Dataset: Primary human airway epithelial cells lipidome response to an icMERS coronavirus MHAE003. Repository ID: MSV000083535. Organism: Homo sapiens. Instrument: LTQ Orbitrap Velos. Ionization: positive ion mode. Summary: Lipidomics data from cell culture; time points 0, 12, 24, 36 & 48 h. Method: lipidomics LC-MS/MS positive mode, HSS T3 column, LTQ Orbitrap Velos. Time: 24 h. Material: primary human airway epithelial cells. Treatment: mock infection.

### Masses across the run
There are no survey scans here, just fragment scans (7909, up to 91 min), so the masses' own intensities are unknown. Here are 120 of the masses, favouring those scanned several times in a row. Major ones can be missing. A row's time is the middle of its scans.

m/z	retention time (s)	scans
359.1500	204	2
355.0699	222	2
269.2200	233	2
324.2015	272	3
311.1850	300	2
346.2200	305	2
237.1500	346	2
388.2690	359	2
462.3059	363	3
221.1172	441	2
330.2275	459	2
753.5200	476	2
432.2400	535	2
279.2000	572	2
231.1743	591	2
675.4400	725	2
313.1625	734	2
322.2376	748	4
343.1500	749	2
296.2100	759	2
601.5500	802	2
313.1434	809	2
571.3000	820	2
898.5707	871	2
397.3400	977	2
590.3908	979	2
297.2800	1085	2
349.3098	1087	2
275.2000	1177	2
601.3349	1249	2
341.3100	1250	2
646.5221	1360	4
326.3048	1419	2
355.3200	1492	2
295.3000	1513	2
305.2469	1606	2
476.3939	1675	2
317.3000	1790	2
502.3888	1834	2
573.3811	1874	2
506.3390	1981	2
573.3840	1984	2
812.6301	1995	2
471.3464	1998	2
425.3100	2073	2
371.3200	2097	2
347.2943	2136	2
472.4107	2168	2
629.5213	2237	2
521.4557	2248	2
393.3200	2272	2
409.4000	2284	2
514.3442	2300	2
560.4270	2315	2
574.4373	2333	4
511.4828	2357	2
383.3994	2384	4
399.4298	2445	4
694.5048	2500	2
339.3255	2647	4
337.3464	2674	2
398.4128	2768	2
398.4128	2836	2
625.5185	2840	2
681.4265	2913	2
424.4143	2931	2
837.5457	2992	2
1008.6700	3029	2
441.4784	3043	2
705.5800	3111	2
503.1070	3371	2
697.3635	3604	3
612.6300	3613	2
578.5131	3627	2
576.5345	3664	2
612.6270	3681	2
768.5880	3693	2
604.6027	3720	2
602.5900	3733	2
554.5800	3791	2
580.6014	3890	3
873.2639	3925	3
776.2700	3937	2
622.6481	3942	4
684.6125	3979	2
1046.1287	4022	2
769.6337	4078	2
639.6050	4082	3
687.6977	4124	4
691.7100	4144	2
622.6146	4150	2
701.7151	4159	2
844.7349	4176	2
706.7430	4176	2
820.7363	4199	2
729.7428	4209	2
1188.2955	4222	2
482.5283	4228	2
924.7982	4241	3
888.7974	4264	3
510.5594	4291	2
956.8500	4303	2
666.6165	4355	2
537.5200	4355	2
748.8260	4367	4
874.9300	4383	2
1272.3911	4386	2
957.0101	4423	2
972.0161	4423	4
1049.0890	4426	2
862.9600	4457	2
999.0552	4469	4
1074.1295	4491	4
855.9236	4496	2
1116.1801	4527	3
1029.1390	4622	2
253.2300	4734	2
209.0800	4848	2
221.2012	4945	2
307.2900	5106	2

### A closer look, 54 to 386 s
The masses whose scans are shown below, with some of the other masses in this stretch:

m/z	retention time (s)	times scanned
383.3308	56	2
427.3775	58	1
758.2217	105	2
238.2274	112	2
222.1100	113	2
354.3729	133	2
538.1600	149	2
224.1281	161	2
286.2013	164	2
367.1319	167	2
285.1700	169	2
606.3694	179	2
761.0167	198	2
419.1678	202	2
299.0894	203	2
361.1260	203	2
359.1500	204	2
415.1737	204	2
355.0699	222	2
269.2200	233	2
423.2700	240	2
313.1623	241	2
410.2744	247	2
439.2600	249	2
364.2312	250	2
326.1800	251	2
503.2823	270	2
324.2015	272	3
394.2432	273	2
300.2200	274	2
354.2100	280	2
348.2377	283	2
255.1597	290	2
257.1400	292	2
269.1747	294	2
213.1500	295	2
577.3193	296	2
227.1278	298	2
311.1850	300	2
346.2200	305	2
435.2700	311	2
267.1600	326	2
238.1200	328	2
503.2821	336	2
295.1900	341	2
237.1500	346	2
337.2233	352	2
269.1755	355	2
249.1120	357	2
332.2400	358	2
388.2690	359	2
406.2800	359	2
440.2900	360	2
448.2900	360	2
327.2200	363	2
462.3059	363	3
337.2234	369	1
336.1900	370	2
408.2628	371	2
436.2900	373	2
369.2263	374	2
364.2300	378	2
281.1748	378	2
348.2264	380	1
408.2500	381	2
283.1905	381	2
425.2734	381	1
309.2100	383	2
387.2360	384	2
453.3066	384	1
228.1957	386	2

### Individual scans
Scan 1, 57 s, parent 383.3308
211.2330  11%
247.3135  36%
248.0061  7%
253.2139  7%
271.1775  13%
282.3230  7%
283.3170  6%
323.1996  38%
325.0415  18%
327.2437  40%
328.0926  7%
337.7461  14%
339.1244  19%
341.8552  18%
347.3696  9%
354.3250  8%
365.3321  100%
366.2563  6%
Best ion formula, uncertain: C27H43O+. A better scan would help confirm this. Some main peaks are unassigned, so the spectrum may be mixed.

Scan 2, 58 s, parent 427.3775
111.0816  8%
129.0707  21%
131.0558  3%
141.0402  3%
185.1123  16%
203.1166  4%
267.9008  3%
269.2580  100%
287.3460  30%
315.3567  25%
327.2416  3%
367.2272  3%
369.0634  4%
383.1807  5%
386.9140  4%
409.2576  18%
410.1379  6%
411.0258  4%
Best ion formula, uncertain: C26H51O4+. A better scan would help confirm this. Some main peaks are unassigned, so the spectrum may be mixed.

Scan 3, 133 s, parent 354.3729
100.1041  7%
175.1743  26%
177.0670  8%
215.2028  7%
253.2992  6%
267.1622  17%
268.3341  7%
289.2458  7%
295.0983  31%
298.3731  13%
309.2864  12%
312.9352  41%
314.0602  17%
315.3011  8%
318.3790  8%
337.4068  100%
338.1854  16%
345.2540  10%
Likely siloxane background ion. A better scan would help confirm this. Estimated probability 0.93.

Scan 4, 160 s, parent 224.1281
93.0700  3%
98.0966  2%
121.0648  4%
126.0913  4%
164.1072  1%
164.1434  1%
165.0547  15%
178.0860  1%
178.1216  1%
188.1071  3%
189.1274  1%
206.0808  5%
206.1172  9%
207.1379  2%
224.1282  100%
The ion is C12H18NO3+. Estimated probability 0.99.
Peaks:
93.0700: C7H9+
98.0966: C6H12N+
121.0648: C8H9O+
126.0913: C7H12NO+
164.1072: C10H14NO+
165.0547: C9H9O3+
178.0860: C10H12NO2+
188.1071: C12H14NO+
206.1172: C12H16NO2+
224.1282: C12H18NO3+ precursor

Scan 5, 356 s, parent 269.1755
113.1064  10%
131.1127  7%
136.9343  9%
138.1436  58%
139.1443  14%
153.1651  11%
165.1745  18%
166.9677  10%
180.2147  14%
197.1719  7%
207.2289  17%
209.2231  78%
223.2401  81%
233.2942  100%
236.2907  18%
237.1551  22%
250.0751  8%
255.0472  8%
The ion is C15H25O4+. A better scan would help confirm this. Some main peaks are unassigned, so the spectrum may be mixed.

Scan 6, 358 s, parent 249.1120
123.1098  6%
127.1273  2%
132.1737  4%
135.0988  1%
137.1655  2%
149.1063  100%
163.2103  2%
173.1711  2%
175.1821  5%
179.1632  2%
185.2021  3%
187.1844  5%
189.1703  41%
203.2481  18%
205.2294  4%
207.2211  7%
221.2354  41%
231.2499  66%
The ion is C14H17O4+. A better scan would help confirm this. Some main peaks are unassigned, so the spectrum may be mixed.

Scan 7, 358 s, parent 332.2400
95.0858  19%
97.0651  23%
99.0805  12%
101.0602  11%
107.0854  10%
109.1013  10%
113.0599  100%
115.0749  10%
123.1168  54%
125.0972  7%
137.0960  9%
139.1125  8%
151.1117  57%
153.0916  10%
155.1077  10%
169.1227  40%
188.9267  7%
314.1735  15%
Fragments with one fitting formula: 125.0972 C8H13O+, 123.1168 C9H15+, 109.1013 C8H13+, 107.0854 C8H11+, 101.0602 C5H9O2+, 95.0858 C7H11+.

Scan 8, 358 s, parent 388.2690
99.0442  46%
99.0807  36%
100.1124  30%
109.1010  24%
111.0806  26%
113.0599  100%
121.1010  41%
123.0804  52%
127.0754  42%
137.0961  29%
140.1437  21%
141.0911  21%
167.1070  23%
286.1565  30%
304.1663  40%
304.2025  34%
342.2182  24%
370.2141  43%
Fragments with one fitting formula: 140.1437 C9H18N+, 121.1010 C9H13+, 109.1010 C8H13+, 100.1124 C6H14N+. Tentative formulas, best first: C20H38NO6+, score 0.26.

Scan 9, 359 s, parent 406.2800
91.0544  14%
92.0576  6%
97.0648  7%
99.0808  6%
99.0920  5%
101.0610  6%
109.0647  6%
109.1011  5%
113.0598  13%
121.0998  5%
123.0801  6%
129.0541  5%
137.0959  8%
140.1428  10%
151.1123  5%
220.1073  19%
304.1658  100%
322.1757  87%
Fragments with one fitting formula: 151.1123 C10H15O+, 140.1428 C9H18N+, 109.1011 C8H13+, 91.0544 C7H7+.

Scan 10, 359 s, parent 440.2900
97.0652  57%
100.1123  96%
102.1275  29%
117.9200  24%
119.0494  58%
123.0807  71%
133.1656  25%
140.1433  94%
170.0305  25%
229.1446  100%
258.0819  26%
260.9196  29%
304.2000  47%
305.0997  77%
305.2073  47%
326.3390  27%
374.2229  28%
Fragments with one fitting formula: 140.1433 C9H18N+, 102.1275 C6H16N+, 100.1123 C6H14N+, 97.0652 C6H9O+.

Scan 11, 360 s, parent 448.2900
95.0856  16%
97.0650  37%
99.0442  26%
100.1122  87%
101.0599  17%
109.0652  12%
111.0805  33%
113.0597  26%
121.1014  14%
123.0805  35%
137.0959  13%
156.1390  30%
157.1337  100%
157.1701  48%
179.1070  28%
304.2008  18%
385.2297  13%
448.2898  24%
Best ion formula, uncertain: C22H42NO8+. A better scan would help confirm this. Estimated probability 0.76.
Peaks:
95.0856: C7H11+
97.0650: C6H9O+
99.0442: C5H7O2+
100.1122: C6H14N+
101.0599: C5H9O2+
109.0652: C7H9O+
111.0805: C7H11O+
113.0597: C6H9O2+
121.1014: C9H13+
123.0805: C8H11O+
137.0959: C9H13O+
156.1390: C9H18NO+
179.1070: C11H15O2+
448.2898: C22H42NO8+ precursor

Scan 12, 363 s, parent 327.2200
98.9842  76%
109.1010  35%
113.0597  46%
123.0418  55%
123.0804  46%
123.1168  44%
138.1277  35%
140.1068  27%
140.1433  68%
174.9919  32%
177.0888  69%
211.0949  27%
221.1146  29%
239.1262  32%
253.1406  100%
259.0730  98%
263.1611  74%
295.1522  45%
Fragments with one fitting formula: 140.1433 C9H18N+, 138.1277 C9H16N+, 123.1168 C9H15+, 109.1010 C8H13+.

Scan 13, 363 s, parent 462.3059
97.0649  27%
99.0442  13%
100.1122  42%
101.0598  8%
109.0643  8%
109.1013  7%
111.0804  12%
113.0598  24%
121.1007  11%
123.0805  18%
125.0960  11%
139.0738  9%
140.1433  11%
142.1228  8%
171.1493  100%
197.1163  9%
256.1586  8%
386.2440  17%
Fragments with one fitting formula: 140.1433 C9H18N+, 121.1007 C9H13+, 109.1013 C8H13+, 100.1122 C6H14N+.

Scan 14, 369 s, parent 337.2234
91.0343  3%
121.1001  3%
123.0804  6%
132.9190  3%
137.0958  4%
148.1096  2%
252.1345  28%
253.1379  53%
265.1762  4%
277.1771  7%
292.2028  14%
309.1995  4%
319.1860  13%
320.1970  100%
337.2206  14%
Neutral losses: NH3 to 320.1970, CH3NO to 292.2028.

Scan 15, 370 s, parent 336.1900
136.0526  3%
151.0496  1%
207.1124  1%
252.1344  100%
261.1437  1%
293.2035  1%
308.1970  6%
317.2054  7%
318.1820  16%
Neutral losses: H2O to 318.1820. Tentative formulas, best first: C17H26N3O4+, score 0.84. Top candidate: [M+H]+ of C17H25N3O4. Under C17H26N3O4+: assigned ions: 318.1820 C17H24N3O3+, 308.1970 C16H26N3O3+, 252.1344 C12H18N3O3+.

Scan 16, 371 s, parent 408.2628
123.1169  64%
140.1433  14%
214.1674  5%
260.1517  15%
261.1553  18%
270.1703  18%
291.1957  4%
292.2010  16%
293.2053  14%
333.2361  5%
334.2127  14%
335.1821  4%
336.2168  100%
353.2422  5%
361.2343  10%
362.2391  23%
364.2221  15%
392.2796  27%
Fragments with one fitting formula: 140.1433 C9H18N+, 123.1169 C9H15+.

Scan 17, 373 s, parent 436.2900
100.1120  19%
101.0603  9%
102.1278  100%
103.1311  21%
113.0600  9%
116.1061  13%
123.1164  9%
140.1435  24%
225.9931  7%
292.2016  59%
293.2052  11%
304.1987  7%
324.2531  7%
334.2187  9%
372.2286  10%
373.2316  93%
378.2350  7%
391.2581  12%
Fragments with one fitting formula: 140.1435 C9H18N+, 123.1164 C9H15+, 102.1278 C6H16N+, 101.0603 C5H9O2+, 100.1120 C6H14N+.

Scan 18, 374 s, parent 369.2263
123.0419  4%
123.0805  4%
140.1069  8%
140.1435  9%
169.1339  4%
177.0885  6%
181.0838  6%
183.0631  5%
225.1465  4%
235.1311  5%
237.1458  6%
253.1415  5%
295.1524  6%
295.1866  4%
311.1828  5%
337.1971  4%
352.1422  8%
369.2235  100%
Fragments with one fitting formula: 140.1435 C9H18N+.

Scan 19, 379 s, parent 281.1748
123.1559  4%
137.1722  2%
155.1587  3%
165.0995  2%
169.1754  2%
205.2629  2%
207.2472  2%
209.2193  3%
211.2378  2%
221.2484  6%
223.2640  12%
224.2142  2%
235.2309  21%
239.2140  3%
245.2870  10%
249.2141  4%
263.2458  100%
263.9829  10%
The ion is C16H25O4+. A better scan would help confirm this. Some main peaks are unassigned, so the spectrum may be mixed.

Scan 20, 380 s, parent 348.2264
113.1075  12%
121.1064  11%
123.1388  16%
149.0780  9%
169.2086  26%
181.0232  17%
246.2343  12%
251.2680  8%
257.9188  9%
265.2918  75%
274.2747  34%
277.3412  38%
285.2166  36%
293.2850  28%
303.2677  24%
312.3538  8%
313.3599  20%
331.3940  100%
Best ion formula, uncertain: C19H30N3O3+. A better scan would help confirm this.

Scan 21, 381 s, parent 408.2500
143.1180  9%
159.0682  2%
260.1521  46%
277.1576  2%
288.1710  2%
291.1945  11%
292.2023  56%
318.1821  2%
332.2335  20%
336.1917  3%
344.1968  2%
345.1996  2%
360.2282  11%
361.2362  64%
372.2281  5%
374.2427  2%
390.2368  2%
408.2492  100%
Tentative formulas, best first: C21H34N3O5+, score 0.22.

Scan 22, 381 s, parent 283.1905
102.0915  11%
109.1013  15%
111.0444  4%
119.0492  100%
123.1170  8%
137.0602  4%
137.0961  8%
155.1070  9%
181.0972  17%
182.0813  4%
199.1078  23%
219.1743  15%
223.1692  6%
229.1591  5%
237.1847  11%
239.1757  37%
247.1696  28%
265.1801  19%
Best ion formula, uncertain: C16H27O4+. Estimated probability 0.90.
Peaks:
109.1013: C8H13+
111.0444: C6H7O2+
119.0492: C8H7O+
123.1170: C9H15+
137.0602: C8H9O2+
137.0961: C9H13O+
155.1070: C9H15O2+
219.1743: C15H23O+
223.1692: C14H23O2+
229.1591: C16H21O+
237.1847: C15H25O2+
247.1696: C16H23O2+
265.1801: C16H25O3+

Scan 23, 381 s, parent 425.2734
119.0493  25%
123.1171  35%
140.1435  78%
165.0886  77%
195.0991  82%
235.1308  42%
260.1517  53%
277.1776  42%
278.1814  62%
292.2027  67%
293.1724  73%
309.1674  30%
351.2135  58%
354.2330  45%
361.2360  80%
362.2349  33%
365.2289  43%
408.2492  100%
Neutral losses: NH3 to 408.2492. Fragments with one fitting formula: 140.1435 C9H18N+, 123.1171 C9H15+. Tentative formulas, best first: C21H37N4O5+, score 0.21.

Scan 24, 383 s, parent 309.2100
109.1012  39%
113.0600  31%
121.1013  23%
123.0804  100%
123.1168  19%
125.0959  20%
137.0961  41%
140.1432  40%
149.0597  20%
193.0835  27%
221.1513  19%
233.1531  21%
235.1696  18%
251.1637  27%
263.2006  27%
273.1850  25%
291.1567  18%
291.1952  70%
Fragments with one fitting formula: 140.1432 C9H18N+, 123.1168 C9H15+, 121.1013 C9H13+, 109.1012 C8H13+.

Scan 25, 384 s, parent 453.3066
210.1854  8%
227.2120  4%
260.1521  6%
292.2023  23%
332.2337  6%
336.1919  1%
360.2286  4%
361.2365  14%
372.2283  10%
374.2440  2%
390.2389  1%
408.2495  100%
Neutral losses: C2H7N to 408.2495. Tentative formulas, best first: C23H41N4O5+, score 0.17.

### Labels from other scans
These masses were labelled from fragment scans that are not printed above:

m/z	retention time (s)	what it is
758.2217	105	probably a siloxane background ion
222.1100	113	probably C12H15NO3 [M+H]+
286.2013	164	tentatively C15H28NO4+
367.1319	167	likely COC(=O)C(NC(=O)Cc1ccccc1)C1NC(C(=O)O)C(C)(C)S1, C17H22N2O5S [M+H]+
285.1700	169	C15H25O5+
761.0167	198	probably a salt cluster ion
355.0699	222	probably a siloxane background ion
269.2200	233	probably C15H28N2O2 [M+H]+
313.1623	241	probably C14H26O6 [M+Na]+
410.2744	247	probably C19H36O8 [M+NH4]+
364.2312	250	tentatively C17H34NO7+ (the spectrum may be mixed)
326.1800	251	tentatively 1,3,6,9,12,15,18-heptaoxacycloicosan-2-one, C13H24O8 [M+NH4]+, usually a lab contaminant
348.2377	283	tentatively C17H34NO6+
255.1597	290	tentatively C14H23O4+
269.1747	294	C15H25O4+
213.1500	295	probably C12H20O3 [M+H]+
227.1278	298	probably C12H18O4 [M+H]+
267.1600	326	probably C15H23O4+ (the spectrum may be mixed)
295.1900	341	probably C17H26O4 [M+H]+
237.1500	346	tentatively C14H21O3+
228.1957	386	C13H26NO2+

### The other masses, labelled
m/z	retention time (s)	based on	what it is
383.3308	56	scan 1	tentatively C27H43O+ (the spectrum may be mixed)
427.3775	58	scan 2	tentatively C26H51O4+ (the spectrum may be mixed)
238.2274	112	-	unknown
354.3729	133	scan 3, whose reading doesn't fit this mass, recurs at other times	unknown (perhaps background, or a peak's tail)
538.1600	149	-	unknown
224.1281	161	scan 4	C12H18NO3+
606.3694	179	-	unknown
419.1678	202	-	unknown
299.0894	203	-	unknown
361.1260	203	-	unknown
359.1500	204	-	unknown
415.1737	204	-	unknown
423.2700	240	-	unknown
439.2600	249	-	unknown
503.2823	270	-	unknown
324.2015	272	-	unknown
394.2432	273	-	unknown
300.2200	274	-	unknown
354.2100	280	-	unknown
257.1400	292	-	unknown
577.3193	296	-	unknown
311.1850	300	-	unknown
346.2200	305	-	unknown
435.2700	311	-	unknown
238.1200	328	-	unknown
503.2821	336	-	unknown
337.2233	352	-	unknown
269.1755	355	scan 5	probably C15H25O4+ (the spectrum may be mixed)
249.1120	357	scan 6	probably C14H17O4+ (the spectrum may be mixed)
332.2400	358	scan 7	unknown
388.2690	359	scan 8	unknown
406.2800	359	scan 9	unknown
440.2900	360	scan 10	unknown
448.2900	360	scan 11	tentatively C22H42NO8+
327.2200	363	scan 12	unknown
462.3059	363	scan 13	unknown
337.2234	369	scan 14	unknown
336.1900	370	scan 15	unknown
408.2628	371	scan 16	unknown
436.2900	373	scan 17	unknown
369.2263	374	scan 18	unknown
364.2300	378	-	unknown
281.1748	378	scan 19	probably C16H25O4+ (the spectrum may be mixed)
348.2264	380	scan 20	tentatively C19H30N3O3+
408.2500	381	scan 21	unknown
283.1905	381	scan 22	tentatively C16H27O4+
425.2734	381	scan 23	unknown
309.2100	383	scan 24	unknown
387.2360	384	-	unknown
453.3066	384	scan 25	unknown